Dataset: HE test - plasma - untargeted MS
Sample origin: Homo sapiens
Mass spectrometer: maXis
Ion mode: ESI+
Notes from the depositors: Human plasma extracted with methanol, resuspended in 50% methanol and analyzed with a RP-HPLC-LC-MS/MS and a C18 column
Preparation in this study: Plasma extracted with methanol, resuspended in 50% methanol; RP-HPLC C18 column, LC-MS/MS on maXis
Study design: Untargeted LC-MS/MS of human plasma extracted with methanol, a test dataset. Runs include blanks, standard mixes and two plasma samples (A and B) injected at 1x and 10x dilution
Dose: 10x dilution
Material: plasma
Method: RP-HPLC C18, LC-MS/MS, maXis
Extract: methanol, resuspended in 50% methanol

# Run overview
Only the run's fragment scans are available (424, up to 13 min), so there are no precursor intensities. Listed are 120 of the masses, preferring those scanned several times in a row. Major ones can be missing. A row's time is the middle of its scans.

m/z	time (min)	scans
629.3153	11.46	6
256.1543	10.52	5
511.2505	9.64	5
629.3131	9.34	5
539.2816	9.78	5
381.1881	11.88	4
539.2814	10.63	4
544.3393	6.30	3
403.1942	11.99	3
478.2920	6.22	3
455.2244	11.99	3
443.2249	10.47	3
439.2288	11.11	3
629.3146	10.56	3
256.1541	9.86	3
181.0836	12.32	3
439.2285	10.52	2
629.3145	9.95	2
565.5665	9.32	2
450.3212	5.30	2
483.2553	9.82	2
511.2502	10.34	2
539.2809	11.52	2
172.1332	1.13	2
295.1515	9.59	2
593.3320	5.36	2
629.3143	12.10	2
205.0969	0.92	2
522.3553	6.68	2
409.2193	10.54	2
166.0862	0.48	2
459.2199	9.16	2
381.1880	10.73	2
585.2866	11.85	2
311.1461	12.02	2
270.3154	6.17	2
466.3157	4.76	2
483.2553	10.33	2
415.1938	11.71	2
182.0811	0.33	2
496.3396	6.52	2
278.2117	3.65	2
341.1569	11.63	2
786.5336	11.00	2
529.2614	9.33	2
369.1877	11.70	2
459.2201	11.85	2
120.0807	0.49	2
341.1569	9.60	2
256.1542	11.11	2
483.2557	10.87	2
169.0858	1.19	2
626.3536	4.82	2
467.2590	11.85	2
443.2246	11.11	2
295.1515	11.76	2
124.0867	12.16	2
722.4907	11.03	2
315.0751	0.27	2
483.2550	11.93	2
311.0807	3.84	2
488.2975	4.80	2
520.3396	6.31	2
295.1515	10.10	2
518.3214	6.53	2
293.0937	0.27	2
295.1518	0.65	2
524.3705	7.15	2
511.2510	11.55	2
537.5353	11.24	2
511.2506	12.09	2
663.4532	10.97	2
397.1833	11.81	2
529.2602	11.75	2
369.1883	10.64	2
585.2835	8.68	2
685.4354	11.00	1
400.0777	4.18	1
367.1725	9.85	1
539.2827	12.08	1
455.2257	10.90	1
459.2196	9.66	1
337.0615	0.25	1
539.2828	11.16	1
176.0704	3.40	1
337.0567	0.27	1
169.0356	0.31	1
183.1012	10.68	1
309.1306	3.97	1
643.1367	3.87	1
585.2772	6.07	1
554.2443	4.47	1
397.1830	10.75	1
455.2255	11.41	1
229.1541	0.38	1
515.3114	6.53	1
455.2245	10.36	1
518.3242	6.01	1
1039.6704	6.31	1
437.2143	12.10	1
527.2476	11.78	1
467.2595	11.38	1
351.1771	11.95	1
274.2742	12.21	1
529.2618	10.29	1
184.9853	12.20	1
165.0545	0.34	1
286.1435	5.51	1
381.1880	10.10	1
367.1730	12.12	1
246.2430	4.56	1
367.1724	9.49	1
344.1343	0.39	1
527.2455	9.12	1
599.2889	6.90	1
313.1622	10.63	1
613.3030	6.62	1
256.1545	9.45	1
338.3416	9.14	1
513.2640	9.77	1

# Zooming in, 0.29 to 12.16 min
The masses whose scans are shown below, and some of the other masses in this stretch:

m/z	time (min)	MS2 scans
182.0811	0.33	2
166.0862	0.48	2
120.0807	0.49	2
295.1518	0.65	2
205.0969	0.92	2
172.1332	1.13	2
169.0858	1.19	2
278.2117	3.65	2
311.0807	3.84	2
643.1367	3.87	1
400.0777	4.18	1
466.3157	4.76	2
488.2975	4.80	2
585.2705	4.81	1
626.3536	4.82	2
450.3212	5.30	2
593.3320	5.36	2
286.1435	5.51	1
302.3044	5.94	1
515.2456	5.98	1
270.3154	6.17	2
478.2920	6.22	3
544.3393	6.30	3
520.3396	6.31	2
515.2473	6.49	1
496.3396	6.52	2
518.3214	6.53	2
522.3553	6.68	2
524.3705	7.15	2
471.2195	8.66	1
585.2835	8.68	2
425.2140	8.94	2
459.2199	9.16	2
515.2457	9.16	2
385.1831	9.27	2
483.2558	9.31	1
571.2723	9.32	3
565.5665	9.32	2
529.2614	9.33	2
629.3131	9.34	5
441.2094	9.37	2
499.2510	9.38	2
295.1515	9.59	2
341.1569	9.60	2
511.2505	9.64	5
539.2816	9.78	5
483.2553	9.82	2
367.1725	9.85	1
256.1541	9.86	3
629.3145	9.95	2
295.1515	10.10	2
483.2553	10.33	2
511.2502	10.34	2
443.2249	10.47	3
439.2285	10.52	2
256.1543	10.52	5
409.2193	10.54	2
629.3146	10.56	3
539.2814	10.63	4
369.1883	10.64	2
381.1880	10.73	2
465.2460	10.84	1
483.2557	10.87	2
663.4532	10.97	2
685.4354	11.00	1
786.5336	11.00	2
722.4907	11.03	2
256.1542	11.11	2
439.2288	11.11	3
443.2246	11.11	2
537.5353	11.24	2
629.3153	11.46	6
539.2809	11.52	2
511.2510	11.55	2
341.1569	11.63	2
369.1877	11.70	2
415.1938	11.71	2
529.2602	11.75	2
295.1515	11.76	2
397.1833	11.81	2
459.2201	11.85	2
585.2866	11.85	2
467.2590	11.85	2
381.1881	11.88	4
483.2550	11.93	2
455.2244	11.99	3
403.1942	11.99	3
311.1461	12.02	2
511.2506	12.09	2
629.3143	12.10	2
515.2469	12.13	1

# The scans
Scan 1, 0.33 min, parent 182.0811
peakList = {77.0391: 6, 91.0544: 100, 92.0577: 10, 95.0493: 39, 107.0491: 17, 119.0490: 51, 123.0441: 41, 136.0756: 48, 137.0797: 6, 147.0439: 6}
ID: Level 2: Tyrosine | C9H11NO3 | [M+H]+ | NC(Cc1ccc(O)cc1)C(=O)O.
Peak formulas, by exact mass: 147.0439 C9H7O2+ (loss of H2O + NH3) | 136.0756 C8H10NO+ tyrosine immonium | 119.0490 C8H7O+ (loss of CH5NO2) | 107.0491 C7H7O+ hydroxybenzyl | 95.0493 C6H7O+ from *c1ccc(O)cc1 | 91.0544 C7H7+ benzyl/tropylium | 77.0391 C6H5+ phenyl

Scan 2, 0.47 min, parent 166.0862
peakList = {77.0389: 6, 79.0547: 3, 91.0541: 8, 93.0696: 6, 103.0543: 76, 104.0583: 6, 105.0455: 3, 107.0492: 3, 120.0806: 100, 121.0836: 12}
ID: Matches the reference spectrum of Phenylalanine. Formula C9H11NO2, ion [M+H]+, structure c1cccc(CC(N)C(=O)O)c1.
Peak formulas, by exact mass: 120.0806 C8H10N+ phenylalanine immonium | 107.0492 C7H7O+ (loss of C2H5NO) | 103.0543 C8H7+ (loss of CH5NO2) | 93.0696 C7H9+ from *Cc1ccccc1 | 91.0541 C7H7+ benzyl/tropylium | 79.0547 C6H7+ from *c1ccccc1

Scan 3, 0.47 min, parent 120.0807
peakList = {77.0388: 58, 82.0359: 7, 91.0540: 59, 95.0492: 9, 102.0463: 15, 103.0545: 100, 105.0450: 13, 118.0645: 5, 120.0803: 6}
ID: Ion formula C8H10N+; adduct and structure open.
Peak formulas, by exact mass: 120.0803 C8H10N+ (precursor) | 103.0545 C8H7+ (loss of NH3) | 102.0463 C8H6+• | 91.0540 C7H7+ (loss of CH3N) | 77.0388 C6H5+ (loss of C2H5N)

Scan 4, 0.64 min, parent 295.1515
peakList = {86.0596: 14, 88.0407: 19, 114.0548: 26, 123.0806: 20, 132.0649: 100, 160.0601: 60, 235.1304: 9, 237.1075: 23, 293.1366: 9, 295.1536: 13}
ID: Ion formula probably C14H24NaO5+. This spectrum alone may not be enough to confirm it. Much of the strong signal is not assigned to this ion.

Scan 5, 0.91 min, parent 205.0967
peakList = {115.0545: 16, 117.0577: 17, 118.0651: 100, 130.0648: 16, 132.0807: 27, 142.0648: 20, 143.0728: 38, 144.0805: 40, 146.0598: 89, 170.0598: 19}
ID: Tryptophan, C11H12N2O2, [M+H]+, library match (level 2). SMILES c1ccc2[nH]cc(CC(N)C(=O)O)c2c1.
Peak formulas, by exact mass: 170.0598 C11H8NO+ (loss of H2O + NH3) | 146.0598 C9H8NO+ (loss of C2H5NO) | 144.0805 C10H10N+ (loss of CH3NO2) | 143.0728 C10H9N+• | 142.0648 C10H8N+ (loss of CH5NO2) | 132.0807 C9H10N+ from *Cc1c[nH]c2ccccc12 | 130.0648 C9H8N+ indolylmethyl (quinolinium) | 118.0651 C8H8N+ from *c1c[nH]c2ccccc12 | 117.0577 C8H7N+• | 115.0545 C9H7+ (loss of C2H6N2O2)

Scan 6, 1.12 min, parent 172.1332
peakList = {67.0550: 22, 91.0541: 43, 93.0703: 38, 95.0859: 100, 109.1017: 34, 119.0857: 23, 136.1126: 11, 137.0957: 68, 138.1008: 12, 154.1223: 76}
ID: Neutral formula C9H17NO2 ([M+H]+); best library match gabapentin, SMILES NCC1(CC(=O)O)CCCCC1.
Peak formulas, by exact mass: 154.1223 C9H16NO+ (loss of H2O) | 136.1126 C9H14N+ (loss of 2 H2O) | 119.0857 C9H11+ (loss of 2 H2O + NH3) | 109.1017 C8H13+ (loss of CH5NO2) | 95.0859 C7H11+ (loss of C2H7NO2) | 93.0703 C7H9+ | 91.0541 C7H7+ | 67.0550 C5H7+

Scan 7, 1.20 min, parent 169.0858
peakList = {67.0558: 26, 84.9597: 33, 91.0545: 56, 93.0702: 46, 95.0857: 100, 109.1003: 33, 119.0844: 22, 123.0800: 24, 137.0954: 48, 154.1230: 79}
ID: Ion formula C9H13O3+; adduct and structure open.
Peak formulas, by exact mass: 95.0857 C7H11+ (loss of C2H2O3) | 93.0702 C7H9+ (loss of C2H4O3) | 91.0545 C7H7+ (loss of C2H6O3)

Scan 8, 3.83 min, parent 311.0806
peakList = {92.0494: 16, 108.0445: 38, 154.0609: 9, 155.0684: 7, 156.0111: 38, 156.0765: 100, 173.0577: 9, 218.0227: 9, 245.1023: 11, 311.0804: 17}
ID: Likely Sulfadimethoxine, COc1cc(NS(=O)(=O)c2ccc(N)cc2)nc(OC)n1 (C12H14N4O4S, [M+H]+).
Peak formulas, by exact mass: 311.0804 C12H15N4O4S+ (precursor) | 245.1023 C12H13N4O2+ (loss of H2O2S) | 218.0227 C6H8N3O4S+ from *S(=O)(=O)Nc1cc(OC)nc(OC)n1 | 156.0765 C6H10N3O2+ from *Nc1cc(OC)nc(OC)n1 | 156.0111 C6H6NO2S+ from *S(=O)(=O)c1ccc(N)cc1 | 154.0609 C6H8N3O2+ from *Nc1cc(OC)nc(OC)n1 | 108.0445 C6H6NO+ | 92.0494 C6H6N+ from *c1ccc(N)cc1
Ranked candidates for C12H14N4O4S [M+H]+: Sulfadimethoxine, COc1cc(NS(=O)(=O)c2ccc(N)cc2)nc(OC)n1 0.79 | sulphamoprine, COc1cc(OC)nc(NS(=O)(=O)c2ccc(N)cc2)n1 0.09 | Sulfadoxine, COc1ncnc(NS(=O)(=O)c2ccc(N)cc2)c1OC 0.05 | none of these 0.07

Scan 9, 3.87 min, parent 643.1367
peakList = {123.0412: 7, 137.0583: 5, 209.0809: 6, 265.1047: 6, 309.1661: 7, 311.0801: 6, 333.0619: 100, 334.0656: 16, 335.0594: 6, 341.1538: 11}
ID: Comes out with scan 8, and together they fit one molecule, C12H14N4O4S, as [M+H]+ there and [2M+Na]+ here. Likely Sulfadimethoxine, COc1cc(NS(=O)(=O)c2ccc(N)cc2)nc(OC)n1 (C12H14N4O4S, [2M+Na]+). This ion alone may not settle the call.

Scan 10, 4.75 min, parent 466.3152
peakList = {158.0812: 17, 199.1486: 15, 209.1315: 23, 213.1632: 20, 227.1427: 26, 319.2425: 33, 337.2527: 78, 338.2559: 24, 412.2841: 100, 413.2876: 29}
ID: Likely glycocholic acid, CC(CCC(=O)NCC(=O)O)C1CCC2C3C(O)CC4CC(O)CCC4(C)C3CC(O)C12C (C26H43NO6, [M+H]+). Class: Steroids and steroid derivatives.
Peak formulas, by exact mass: 412.2841 C26H38NO3+ (loss of 3 H2O) | 337.2527 C24H33O+ | 319.2425 C24H31+ | 227.1427 C16H19O+ | 213.1632 C16H21+ | 209.1315 C16H17+ | 199.1486 C15H19+ | 158.0812 C7H12NO3+ from *C(C)CCC(=O)NCC(=O)O
Ranked candidates for C26H43NO6 [M+H]+: glycocholic acid, CC(CCC(=O)NCC(=O)O)C1CCC2C3C(O)CC4CC(O)CCC4(C)C3CC(O)C12C 0.89 | none of these 0.11

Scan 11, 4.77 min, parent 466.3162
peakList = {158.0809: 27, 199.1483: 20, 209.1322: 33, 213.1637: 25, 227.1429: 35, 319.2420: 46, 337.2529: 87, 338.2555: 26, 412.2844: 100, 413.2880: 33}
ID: Putatively glycocholic acid (C26H43NO6, [M+H]+): CC(CCC(=O)NCC(=O)O)C1CCC2C3C(O)CC4CC(O)CCC4(C)C3CC(O)C12C.
Peak formulas, by exact mass: 412.2844 C26H38NO3+ (loss of 3 H2O) | 337.2529 C24H33O+ | 319.2420 C24H31+ | 227.1429 C16H19O+ | 213.1637 C16H21+ | 209.1322 C16H17+ | 199.1483 C15H19+ | 158.0809 C7H12NO3+ from *C(C)CCC(=O)NCC(=O)O

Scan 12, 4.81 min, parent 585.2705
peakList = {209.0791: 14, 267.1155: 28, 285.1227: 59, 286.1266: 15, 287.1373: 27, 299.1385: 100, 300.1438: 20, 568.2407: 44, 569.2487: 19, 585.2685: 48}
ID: Ion formula probably C33H37N4O6+.
Peak formulas, by exact mass: 585.2685 C33H37N4O6+ (precursor) | 299.1385 C17H19N2O3+ | 285.1227 C16H17N2O3+
Ranked candidates for C33H36N4O6 [M+H]+: C=CC1=C(C)C(=O)NC1=Cc1[nH]c(Cc2[nH]c(C=C3N=C4OCCC4=C3C)c(C)c2CCC(=O)O)c(CCC(=O)O)c1C 0.14 | C=C=c1c(C)c(O)[nH]c1=Cc1[nH]c(Cc2[nH]c(C=c3[nH]c(O)c(C)c3=C=C)c(C)c2CCC(=O)O)c(CCC(=O)O)c1C 0.13 | Lumirubin, C=CC1=C(C)C(=Cc2[nH]c(CC3=C(CCC(=O)O)C4(C)CC=C5C(=CC4=N3)NC(=O)C5C)c(CCC(=O)O)c2C)NC1=O 0.11 | CC=C1C(=Cc2[nH]c(C=c3[nH]c4c(c3CCC(=O)O)CCC3=C(CC)C(=O)N=C3C=4)c(CCC(=O)O)c2C)NC(=O)C1C 0.04 | none of these 0.58

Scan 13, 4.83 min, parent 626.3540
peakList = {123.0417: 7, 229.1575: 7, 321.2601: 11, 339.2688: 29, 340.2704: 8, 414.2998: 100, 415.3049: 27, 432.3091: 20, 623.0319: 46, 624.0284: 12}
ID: Likely formula C32H51NO11 ([M+H]+, ion C32H52NO11+).
Peak formulas, by exact mass: 414.2998 C26H40NO3+ | 339.2688 C24H35O+
Ranked candidates for C32H51NO11 [M+H]+: Glycochenodeoxycholic acid 3-glucuronide, CC(CCC(=O)NCC(=O)O)C1CCC2C3C(O)CC4CC(OC5OC(C(=O)O)C(O)C(O)C5O)CCC4(C)C3CCC12C 0.23 | CC(CCC(=O)NCC(=O)O)C1CCC2C3CCC4CC(OC5OC(C(=O)O)C(O)C(O)C5O)CCC4(C)C3CC(O)C12C (in silico) 0.08 | none of these 0.69

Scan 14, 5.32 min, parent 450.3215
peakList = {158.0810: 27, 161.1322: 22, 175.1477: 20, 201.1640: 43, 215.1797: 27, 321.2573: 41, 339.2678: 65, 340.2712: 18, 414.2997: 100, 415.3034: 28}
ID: Level 2: Glycoursodeoxycholic acid | C26H43NO5 | [M+H]+ | CC(CCC(=O)NCC(=O)O)C1CCC2C3C(O)CC4CC(O)CCC4(C)C3CCC12C Ambiguous: glycodeoxycholic acid (CC(CCC(=O)NCC(=O)O)C1CCC2C3CCC4CC(O)CCC4(C)C3CC(O)C12C) fits too.
Peak formulas, by exact mass: 414.2997 C26H40NO3+ (loss of 2 H2O) | 339.2678 C24H35O+ | 321.2573 C24H33+ | 215.1797 C16H23+ | 201.1640 C15H21+ | 175.1477 C13H19+ | 161.1322 C12H17+ | 158.0810 C7H12NO3+

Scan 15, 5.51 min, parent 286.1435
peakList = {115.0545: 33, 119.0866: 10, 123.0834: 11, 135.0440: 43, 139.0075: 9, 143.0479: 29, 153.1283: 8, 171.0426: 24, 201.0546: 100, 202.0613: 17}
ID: Ion formula probably C17H20NO3+. This spectrum alone may not be enough to confirm it.
Peak formulas, by exact mass: 201.0546 C12H9O3+ (loss of C5H11N) | 135.0440 C8H7O2+ | 115.0545 C9H7+

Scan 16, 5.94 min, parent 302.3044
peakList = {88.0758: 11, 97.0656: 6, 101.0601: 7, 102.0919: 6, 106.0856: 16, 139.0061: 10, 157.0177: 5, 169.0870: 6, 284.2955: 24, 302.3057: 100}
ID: Ion formula probably C18H40NO2+.

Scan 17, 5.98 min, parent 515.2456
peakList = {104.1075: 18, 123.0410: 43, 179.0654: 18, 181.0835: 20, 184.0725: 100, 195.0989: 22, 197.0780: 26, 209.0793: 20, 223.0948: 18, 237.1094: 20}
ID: No annotation.

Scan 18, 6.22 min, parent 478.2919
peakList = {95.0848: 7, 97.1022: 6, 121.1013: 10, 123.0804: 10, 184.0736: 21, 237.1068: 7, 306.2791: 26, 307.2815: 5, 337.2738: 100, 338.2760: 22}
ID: Ion formula probably C23H45NO7P+. Class: Glycerophospholipids.
Peak formulas, by exact mass: 337.2738 C21H37O3+ | 306.2791 C20H36NO+ | 184.0736 C5H15NO4P+ | 95.0848 C7H11+

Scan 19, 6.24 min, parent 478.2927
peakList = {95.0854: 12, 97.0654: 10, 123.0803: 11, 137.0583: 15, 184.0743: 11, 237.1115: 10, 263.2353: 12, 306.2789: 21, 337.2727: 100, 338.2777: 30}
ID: Ion formula C23H45NO7P+; adduct and structure open. Class: Glycerophospholipids.
Peak formulas, by exact mass: 337.2727 C21H37O3+ | 306.2789 C20H36NO+ | 97.0654 C6H9O+ | 95.0854 C7H11+

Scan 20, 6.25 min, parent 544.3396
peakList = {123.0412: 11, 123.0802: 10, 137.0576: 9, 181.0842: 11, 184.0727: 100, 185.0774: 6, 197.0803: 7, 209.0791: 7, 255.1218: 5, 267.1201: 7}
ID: Lipid: LPC 20:4 (C28H50NO7P, [M+H]+).
Peak formulas, by exact mass: 184.0727 C5H15NO4P+

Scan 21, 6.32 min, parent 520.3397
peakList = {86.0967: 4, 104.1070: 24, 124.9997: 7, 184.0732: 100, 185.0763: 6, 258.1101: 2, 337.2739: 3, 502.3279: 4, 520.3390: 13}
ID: [M+H]+ of LPC 18:2, C26H50NO7P (rule-based lipid annotation).
Peak formulas, by exact mass: 520.3390 C26H51NO7P+ (precursor) | 184.0732 C5H15NO4P+ | 124.9997 C2H6O4P+ | 104.1070 C5H14NO+ | 86.0967 C5H12N+

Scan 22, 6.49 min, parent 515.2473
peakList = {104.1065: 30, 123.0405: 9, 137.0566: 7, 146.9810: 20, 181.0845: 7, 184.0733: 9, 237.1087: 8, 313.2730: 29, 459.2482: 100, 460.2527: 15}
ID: Small ions: 104.1065 C5H14NO+. Commonly read as 104.1065 (choline), though other structures fit.

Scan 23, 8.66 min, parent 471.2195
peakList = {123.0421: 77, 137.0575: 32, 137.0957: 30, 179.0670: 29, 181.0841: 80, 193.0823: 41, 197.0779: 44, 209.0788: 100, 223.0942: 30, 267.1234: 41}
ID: No confident match or formula.

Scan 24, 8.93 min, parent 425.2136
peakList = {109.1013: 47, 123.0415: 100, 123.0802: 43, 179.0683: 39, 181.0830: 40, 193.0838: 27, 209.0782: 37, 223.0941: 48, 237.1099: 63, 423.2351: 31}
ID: Likely formula C20H34O8 ([M+Na]+, ion C20H34NaO8+).
Peak formulas, by exact mass: 109.1013 C8H13+

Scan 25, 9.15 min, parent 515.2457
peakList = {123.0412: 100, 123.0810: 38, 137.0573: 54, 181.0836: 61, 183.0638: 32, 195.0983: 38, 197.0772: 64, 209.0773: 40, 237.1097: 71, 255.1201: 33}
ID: Ion formula probably C21H35N6O9+. This spectrum alone may not be enough to confirm it.

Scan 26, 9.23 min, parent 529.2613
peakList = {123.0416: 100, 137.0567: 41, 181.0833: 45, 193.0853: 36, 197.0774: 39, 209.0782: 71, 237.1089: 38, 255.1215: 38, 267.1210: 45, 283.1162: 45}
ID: Not annotated.

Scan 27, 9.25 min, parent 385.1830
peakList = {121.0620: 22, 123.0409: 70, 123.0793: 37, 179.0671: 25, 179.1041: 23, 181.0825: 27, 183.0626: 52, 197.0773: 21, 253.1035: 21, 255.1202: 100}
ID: No annotation.

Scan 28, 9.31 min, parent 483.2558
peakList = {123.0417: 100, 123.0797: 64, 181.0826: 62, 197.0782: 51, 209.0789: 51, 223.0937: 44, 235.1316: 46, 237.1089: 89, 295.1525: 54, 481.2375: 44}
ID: No annotation.

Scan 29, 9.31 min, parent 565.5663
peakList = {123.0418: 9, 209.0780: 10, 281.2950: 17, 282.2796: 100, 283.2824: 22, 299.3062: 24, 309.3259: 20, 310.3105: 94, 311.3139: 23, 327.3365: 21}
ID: Likely formula C36H72N2O2 ([M+H]+, ion C36H73N2O2+). A better scan would help confirm this.
Peak formulas, by exact mass: 327.3365 C20H43N2O+ | 310.3105 C20H40NO+ | 309.3259 C20H41N2+ | 299.3062 C18H39N2O+ | 282.2796 C18H36NO+ | 281.2950 C18H37N2+
Ranked candidates for C36H72N2O2 [M+H]+: N-[2-(hexadecanoylamino)ethyl]octadecanamide, CCCCCCCCCCCCCCCCCC(=O)NCCNC(=O)CCCCCCCCCCCCCCC 0.16 | N-[4-(hexadecanoylamino)butyl]hexadecanamide, CCCCCCCCCCCCCCCC(=O)NCCCCNC(=O)CCCCCCCCCCCCCCC 0.09 | none of these 0.75

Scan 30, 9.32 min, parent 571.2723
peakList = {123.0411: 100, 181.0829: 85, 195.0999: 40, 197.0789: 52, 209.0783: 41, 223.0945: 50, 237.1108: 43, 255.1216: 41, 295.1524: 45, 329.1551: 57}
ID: Not annotated.

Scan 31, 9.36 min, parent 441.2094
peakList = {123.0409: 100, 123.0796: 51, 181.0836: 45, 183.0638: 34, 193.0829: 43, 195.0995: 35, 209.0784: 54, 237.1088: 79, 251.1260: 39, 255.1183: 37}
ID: No confident match or formula.

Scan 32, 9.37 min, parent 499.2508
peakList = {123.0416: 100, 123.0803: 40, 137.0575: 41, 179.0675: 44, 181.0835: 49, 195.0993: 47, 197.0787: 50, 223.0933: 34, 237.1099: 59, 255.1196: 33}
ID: Ion formula probably C23H40NaO10+. A better scan would help confirm this.

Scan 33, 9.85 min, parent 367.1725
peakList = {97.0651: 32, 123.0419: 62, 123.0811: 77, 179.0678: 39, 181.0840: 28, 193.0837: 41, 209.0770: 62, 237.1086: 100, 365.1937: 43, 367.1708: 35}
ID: Ion formula probably C17H28NaO7+. This spectrum alone may not be enough to confirm it.
Peak formulas, by exact mass: 367.1708 C17H28NaO7+ (precursor) | 97.0651 C6H9O+

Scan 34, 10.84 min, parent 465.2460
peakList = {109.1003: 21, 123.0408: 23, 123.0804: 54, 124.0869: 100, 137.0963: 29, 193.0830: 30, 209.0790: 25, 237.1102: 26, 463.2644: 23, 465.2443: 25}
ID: Small ions: 124.0869 C6H10N3+.

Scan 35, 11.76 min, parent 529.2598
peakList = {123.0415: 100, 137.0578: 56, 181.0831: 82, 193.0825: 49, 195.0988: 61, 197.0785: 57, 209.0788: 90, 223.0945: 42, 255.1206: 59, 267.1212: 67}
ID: Unassigned.

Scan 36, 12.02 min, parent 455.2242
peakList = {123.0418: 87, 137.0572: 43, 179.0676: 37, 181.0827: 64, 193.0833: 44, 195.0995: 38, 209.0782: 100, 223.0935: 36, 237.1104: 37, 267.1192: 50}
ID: Likely formula C21H36O9 ([M+Na]+, ion C21H36NaO9+). A better scan would help confirm this.

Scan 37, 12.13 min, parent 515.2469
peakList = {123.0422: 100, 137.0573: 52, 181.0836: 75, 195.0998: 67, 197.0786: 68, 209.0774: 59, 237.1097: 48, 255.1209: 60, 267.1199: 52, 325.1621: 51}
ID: Ion formula probably C21H35N6O9+. This spectrum alone may not be enough to confirm it.
Peak formulas, by exact mass: 325.1621 C13H21N6O4+

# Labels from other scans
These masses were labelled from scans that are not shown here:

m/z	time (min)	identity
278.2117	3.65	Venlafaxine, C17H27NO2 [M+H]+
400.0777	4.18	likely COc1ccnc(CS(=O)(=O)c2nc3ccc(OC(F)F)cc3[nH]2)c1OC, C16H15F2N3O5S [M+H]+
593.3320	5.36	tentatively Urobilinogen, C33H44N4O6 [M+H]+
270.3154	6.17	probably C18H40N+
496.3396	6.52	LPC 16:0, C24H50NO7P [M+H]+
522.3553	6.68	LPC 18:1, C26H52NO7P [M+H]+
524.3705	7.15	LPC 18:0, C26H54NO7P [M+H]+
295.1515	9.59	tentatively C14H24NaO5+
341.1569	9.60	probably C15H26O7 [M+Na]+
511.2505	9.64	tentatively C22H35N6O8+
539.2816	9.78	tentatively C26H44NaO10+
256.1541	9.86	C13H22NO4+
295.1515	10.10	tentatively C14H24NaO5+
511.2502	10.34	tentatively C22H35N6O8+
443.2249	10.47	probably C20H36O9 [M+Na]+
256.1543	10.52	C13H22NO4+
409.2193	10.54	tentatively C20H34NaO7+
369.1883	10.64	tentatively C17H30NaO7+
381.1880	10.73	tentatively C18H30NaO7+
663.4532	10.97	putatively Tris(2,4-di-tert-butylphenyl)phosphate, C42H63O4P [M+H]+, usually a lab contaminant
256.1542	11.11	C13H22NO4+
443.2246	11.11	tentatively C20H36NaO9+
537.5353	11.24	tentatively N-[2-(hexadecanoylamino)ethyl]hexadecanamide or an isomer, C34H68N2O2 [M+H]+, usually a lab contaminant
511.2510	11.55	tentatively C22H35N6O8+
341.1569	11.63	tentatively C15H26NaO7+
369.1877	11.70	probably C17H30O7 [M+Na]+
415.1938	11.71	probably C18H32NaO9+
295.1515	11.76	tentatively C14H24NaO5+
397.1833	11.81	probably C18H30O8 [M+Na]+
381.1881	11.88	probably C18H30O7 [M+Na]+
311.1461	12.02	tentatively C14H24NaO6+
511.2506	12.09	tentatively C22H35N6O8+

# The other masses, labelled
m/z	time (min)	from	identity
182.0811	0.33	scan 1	putatively Tyrosine, C9H11NO3 [M+H]+
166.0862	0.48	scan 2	putatively Phenylalanine, C9H11NO2 [M+H]+
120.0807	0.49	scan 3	C8H10N+
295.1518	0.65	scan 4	tentatively C14H24NaO5+ (the spectrum may be mixed)
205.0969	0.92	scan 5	putatively Tryptophan, C11H12N2O2 [M+H]+
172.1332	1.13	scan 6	putatively gabapentin, C9H17NO2 [M+H]+
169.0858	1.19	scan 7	C9H13O3+
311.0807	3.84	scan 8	likely Sulfadimethoxine, C12H14N4O4S [M+H]+, often an added standard
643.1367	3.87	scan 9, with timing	probably [2M+Na]+ of the molecule that gives 311.0807 (likely Sulfadimethoxine), often an added standard
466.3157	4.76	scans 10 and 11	likely glycocholic acid, C26H43NO6 [M+H]+
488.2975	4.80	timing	probably [M+Na]+ of the molecule that gives 466.3157 (likely glycocholic acid)
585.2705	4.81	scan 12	tentatively C33H37N4O6+
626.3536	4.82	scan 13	probably C32H51NO11 [M+H]+
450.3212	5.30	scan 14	putatively Glycoursodeoxycholic acid or an isomer, C26H43NO5 [M+H]+
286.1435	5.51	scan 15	tentatively C17H20NO3+
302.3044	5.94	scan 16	tentatively C18H40NO2+
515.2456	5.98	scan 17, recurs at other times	unlabelled (perhaps background, or a peak's tail)
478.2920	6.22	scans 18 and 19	tentatively C23H45NO7P+
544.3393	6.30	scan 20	LPC 20:4, C28H50NO7P [M+H]+
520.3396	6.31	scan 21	LPC 18:2, C26H50NO7P [M+H]+
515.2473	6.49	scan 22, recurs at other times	unlabelled (perhaps background, or a peak's tail)
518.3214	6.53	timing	probably [M+Na]+ of the molecule that gives 496.3396 (LPC 16:0)
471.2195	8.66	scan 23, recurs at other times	unlabelled (perhaps background, or a peak's tail)
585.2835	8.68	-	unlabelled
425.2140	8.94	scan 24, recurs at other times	probably C20H34O8 [M+Na]+ (perhaps background, or a peak's tail)
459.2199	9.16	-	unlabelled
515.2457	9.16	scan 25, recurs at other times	tentatively C21H35N6O9+ (perhaps background, or a peak's tail)
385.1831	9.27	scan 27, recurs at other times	unlabelled (perhaps background, or a peak's tail)
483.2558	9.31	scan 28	unlabelled
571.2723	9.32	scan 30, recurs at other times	unlabelled (perhaps background, or a peak's tail)
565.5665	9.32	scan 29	probably C36H72N2O2 [M+H]+
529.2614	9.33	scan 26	unlabelled
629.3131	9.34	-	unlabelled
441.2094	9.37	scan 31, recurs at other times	unlabelled (perhaps background, or a peak's tail)
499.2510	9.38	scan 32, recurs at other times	tentatively C23H40NaO10+ (perhaps background, or a peak's tail)
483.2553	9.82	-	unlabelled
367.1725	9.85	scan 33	tentatively C17H28NaO7+
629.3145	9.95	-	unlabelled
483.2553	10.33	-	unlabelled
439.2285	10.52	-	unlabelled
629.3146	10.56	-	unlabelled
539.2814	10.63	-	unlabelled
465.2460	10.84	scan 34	unlabelled
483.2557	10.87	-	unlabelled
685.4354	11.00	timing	probably [M+Na]+ of the molecule that gives 663.4532 (putatively Tris(2,4-di-tert-butylphenyl)phosphate), usually a lab contaminant
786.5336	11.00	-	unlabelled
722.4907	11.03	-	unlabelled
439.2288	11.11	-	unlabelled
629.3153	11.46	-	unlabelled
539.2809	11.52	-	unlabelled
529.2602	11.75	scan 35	unlabelled
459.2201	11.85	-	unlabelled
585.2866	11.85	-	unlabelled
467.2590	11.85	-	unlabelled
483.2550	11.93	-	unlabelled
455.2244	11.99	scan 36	probably C21H36O9 [M+Na]+
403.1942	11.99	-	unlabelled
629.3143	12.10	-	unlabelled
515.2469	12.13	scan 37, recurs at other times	tentatively C21H35N6O9+ (perhaps background, or a peak's tail)

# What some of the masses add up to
- At 3.84 min, 2 masses probably come from one molecule, likely Sulfadimethoxine (C12H14N4O4S), often an added standard: 311.0807 [M+H]+ and 643.1367 [2M+Na]+.
- At 4.76 min, 2 masses probably come from one molecule, likely glycocholic acid (C26H43NO6): 466.3157 [M+H]+ and 488.2975 [M+Na]+.
- At 6.52 min, 2 masses probably come from one molecule, LPC 16:0 (C24H50NO7P): 496.3396 [M+H]+ and 518.3214 [M+Na]+.
- At 10.97 min, 2 masses probably come from one molecule, putatively Tris(2,4-di-tert-butylphenyl)phosphate (C42H63O4P), usually a lab contaminant: 663.4532 [M+H]+ and 685.4354 [M+Na]+.